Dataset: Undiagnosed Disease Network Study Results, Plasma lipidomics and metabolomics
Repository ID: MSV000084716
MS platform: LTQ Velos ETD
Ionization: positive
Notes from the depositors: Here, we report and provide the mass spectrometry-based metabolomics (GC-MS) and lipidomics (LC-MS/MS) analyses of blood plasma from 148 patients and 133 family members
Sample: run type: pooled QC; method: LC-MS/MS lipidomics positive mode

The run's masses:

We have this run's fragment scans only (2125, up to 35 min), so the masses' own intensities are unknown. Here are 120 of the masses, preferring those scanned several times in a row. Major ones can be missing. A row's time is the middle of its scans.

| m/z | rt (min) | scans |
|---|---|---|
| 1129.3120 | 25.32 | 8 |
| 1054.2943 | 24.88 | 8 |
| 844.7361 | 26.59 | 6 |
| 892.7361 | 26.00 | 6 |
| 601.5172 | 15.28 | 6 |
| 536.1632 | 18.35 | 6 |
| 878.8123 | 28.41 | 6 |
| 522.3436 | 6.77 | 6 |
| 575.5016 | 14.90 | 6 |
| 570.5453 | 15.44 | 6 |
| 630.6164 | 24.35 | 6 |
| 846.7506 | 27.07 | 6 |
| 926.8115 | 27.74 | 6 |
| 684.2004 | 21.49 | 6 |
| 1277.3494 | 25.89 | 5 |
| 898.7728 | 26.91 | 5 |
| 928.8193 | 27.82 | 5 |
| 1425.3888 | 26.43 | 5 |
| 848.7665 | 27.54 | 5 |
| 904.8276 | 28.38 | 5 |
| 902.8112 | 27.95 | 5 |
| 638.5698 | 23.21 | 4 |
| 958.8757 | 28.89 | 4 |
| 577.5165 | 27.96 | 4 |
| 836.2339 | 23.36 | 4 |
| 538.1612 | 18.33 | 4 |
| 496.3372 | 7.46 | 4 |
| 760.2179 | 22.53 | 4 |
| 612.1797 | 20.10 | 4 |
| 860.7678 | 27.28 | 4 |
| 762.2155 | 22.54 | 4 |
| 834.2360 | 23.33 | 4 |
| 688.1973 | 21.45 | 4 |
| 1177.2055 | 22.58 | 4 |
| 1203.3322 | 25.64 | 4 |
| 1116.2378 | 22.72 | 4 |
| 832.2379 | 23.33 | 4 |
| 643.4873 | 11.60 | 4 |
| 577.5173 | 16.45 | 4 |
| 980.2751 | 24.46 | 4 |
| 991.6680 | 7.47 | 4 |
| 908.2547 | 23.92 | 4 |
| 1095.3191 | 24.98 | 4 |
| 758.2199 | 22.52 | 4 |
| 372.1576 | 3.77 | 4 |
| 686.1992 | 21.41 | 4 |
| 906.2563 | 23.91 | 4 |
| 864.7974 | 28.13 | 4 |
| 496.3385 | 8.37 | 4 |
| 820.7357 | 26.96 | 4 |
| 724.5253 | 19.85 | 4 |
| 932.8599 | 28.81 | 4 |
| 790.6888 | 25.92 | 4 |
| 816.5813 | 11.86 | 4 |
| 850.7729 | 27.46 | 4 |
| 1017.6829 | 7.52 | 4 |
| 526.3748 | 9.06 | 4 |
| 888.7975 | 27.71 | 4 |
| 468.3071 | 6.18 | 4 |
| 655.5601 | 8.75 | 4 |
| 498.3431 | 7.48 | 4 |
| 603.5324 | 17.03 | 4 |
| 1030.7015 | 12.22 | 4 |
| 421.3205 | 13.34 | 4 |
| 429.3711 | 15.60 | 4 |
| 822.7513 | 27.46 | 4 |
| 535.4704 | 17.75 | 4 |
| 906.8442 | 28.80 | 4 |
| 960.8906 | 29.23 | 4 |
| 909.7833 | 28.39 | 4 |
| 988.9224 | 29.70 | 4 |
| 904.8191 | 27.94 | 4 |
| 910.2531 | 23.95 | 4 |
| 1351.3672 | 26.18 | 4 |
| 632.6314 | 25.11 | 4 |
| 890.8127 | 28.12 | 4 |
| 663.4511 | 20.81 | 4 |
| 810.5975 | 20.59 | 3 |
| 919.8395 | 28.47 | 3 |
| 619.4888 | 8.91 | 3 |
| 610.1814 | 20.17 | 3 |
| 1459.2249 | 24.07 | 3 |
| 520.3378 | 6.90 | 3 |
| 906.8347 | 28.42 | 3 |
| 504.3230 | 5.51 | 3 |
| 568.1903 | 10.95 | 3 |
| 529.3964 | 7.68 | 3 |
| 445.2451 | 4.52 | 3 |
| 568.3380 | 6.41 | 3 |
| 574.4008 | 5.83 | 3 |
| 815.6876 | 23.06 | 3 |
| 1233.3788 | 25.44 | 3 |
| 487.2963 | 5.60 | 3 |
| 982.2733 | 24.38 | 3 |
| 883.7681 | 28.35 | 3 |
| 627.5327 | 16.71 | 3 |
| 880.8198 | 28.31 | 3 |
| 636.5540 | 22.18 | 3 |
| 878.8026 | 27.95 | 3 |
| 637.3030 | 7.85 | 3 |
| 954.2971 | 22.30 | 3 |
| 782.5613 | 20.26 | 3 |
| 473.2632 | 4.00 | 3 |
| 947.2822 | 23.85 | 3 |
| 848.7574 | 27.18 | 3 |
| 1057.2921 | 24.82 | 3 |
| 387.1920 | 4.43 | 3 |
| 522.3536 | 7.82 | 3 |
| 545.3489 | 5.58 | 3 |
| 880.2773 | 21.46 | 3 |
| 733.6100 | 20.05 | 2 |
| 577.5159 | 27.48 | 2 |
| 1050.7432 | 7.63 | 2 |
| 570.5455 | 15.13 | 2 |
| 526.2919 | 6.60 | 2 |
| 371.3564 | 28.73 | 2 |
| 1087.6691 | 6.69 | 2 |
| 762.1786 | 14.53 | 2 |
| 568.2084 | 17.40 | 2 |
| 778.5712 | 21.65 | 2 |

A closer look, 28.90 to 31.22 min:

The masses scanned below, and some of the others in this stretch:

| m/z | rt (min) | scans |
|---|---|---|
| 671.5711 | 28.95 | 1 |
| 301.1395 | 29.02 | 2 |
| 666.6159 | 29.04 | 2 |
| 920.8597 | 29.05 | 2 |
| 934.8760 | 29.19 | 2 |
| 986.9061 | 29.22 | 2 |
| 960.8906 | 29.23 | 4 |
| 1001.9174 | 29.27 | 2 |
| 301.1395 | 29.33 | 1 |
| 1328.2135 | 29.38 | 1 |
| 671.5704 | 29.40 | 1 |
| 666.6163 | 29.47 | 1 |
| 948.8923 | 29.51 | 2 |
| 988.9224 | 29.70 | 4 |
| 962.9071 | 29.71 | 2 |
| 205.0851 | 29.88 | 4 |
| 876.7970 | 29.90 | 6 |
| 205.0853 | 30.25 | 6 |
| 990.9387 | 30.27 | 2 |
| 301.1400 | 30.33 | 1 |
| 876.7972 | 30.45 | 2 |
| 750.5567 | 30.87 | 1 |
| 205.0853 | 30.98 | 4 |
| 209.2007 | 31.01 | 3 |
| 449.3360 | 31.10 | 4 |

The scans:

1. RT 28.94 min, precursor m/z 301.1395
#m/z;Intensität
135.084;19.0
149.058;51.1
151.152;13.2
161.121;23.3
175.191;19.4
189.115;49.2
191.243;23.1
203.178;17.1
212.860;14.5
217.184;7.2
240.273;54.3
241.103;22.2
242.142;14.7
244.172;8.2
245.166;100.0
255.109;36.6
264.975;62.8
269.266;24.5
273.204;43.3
Best ion formula, uncertain: C16H22NaO4+. This scan alone may not settle the call.

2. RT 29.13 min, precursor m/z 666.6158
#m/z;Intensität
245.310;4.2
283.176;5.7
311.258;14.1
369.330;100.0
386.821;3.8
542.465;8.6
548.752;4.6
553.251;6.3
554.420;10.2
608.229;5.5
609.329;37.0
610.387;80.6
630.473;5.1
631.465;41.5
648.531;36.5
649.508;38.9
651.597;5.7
Best ion formula, uncertain: C45H80NO2+. This scan alone may not settle the call. Much of the strong signal is not assigned to this ion.

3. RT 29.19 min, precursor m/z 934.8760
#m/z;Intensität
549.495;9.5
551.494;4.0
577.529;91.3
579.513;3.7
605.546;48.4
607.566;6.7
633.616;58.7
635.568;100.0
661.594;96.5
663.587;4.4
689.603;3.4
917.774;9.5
The ion is C59H116NO6+.

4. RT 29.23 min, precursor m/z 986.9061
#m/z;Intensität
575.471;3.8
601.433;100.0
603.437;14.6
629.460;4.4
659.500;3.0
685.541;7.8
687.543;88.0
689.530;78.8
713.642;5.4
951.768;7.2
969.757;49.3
Best ion formula, uncertain: C63H120NO6+. Much of the strong signal is not assigned to this ion.

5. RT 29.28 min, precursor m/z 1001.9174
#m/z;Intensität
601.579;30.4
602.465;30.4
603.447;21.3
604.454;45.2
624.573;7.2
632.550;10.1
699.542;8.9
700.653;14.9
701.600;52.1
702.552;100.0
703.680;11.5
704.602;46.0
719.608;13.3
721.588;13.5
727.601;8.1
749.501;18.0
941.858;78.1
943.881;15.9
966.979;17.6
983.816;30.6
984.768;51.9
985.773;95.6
The ion is C63H121N2O6+. This ion alone may not settle the call.

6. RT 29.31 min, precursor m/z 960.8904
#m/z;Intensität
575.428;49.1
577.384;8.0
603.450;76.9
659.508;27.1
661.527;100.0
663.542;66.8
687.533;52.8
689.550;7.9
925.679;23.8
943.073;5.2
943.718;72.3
Best ion formula, uncertain: C61H118NO6+. Much of the strong signal is not assigned to this ion.

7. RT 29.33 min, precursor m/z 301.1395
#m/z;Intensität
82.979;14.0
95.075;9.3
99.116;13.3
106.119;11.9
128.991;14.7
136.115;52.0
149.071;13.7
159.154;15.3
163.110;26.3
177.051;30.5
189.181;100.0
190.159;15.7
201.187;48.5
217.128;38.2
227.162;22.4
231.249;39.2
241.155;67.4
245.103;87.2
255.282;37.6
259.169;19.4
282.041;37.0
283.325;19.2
Best ion formula, uncertain: C16H22NaO4+. This scan alone may not settle the call.

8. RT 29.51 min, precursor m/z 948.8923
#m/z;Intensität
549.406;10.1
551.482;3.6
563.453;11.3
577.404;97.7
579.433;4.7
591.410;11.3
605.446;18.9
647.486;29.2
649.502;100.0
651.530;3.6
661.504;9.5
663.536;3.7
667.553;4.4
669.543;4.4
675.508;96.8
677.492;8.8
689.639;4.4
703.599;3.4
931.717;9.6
Best ion formula, uncertain: C60H118NO6+. Much of the strong signal is not assigned to this ion.

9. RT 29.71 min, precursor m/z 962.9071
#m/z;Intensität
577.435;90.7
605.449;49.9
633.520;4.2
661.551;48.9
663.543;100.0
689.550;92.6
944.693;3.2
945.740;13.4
Best ion formula, uncertain: C61H120NO6+. Much of the strong signal is not assigned to this ion.

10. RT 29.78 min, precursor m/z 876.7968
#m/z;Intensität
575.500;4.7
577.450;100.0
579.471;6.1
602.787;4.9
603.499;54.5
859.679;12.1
The ion is C55H106NO6+. This scan alone may not settle the call. Much of the strong signal is not assigned to this ion.

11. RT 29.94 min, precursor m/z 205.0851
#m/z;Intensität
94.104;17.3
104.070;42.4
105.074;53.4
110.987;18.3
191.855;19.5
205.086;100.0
The ion is C12H13O3+. This scan alone may not settle the call.

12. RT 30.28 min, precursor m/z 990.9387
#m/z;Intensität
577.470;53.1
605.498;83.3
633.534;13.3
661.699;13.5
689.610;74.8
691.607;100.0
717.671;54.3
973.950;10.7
The ion is C63H124NO6+. Much of the strong signal is not assigned to this ion.

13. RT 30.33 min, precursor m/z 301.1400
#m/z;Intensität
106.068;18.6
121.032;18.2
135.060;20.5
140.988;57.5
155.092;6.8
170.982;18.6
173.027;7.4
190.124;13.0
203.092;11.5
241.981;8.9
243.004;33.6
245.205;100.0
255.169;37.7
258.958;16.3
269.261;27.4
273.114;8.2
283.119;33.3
Best ion formula, uncertain: C16H22NaO4+. This scan alone may not settle the call.

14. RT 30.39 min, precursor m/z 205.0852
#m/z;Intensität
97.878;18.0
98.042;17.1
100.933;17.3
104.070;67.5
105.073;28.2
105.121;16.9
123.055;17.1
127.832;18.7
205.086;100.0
Best ion formula, uncertain: C12H13O3+. This scan alone may not settle the call.

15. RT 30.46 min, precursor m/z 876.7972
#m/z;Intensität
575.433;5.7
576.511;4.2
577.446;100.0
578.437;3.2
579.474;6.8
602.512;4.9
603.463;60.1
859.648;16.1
The ion is C55H106NO6+. This scan alone may not settle the call. Much of the strong signal is not assigned to this ion.

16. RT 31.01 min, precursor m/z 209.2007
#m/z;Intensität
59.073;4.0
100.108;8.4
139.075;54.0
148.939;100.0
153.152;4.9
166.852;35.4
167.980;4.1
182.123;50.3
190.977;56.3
Reads as siloxane background ion. This scan alone may not settle the call. (p = 0.88)

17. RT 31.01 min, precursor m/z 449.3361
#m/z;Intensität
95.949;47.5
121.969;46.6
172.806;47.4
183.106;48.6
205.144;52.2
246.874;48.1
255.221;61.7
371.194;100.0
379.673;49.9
Best ion formula, uncertain: C26H45N2O4+. This scan alone may not settle the call.

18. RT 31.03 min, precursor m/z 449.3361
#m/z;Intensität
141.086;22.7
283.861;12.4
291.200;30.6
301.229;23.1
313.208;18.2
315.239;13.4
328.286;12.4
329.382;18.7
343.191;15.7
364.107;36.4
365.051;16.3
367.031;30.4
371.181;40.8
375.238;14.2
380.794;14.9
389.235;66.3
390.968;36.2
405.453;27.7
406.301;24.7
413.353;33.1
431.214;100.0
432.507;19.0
Best ion formula, uncertain: C26H45N2O4+. This scan alone may not settle the call. Much of the strong signal is not assigned to this ion.

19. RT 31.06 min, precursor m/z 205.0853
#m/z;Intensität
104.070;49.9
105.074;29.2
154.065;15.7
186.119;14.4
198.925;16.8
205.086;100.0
Best ion formula, uncertain: C12H13O3+. This scan alone may not settle the call.

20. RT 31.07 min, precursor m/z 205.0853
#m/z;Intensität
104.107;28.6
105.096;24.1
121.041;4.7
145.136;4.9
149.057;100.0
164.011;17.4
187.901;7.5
Best ion formula, uncertain: C12H13O3+. This scan alone may not settle the call. Much of the strong signal is not assigned to this ion.

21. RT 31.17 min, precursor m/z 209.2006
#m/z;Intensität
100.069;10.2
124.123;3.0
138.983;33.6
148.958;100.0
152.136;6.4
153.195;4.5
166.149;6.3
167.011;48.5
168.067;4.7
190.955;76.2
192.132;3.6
Reads as siloxane background ion. This scan alone may not settle the call. (p = 0.81)

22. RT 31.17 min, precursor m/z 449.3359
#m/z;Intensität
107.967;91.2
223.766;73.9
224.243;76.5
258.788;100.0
Best ion formula, uncertain: C26H45N2O4+. This scan alone may not settle the call.

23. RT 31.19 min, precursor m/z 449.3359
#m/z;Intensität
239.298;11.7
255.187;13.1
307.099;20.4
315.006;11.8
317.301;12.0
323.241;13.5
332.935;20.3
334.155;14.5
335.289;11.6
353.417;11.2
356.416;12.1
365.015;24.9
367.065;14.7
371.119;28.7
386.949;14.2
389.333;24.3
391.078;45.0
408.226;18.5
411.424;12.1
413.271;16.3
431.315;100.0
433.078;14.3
Best ion formula, uncertain: C26H45N2O4+. This scan alone may not settle the call.

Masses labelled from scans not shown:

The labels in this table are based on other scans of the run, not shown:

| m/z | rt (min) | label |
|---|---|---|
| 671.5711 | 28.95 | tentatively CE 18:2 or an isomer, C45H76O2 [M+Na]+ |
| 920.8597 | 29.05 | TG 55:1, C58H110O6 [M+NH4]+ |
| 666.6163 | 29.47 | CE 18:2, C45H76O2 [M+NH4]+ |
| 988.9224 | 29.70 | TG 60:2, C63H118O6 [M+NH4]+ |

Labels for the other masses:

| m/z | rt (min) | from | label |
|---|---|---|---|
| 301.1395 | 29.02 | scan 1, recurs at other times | tentatively C16H22NaO4+ (perhaps background, or a peak's tail) |
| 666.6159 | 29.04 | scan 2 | tentatively C45H80NO2+ (the spectrum may be mixed) |
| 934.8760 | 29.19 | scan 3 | probably C59H116NO6+ |
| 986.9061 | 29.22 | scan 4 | tentatively C63H120NO6+ (the spectrum may be mixed) |
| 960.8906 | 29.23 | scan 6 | tentatively C61H118NO6+ (the spectrum may be mixed) |
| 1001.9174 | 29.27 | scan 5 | probably C63H121N2O6+ |
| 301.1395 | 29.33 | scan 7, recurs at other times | tentatively C16H22NaO4+ (perhaps background, or a peak's tail) |
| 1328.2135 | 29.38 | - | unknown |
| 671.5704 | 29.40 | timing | probably [M+Na]+ of the molecule that gives 666.6163 (CE 18:2) |
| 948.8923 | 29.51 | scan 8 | tentatively C60H118NO6+ (the spectrum may be mixed) |
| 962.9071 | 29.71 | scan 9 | tentatively C61H120NO6+ (the spectrum may be mixed) |
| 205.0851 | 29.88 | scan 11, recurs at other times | probably C12H13O3+ (perhaps background, or a peak's tail) |
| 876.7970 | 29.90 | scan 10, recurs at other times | probably C55H106NO6+ (the spectrum may be mixed) (perhaps background, or a peak's tail) |
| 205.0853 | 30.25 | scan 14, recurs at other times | tentatively C12H13O3+ (perhaps background, or a peak's tail) |
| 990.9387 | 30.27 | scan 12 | probably C63H124NO6+ (the spectrum may be mixed) |
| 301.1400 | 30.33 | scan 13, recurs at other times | tentatively C16H22NaO4+ (perhaps background, or a peak's tail) |
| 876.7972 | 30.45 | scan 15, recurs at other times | probably C55H106NO6+ (the spectrum may be mixed) (perhaps background, or a peak's tail) |
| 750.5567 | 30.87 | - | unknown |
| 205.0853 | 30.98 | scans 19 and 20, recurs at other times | tentatively C12H13O3+ (perhaps background, or a peak's tail) |
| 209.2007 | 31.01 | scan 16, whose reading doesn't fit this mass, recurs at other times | unknown (perhaps background, or a peak's tail) |
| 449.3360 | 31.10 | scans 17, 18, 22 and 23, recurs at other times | tentatively C26H45N2O4+ (perhaps background, or a peak's tail) |

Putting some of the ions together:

- At 29.47 min, 2 masses probably come from one molecule, CE 18:2 (C45H76O2): 666.6163 [M+NH4]+ and 671.5704 [M+Na]+.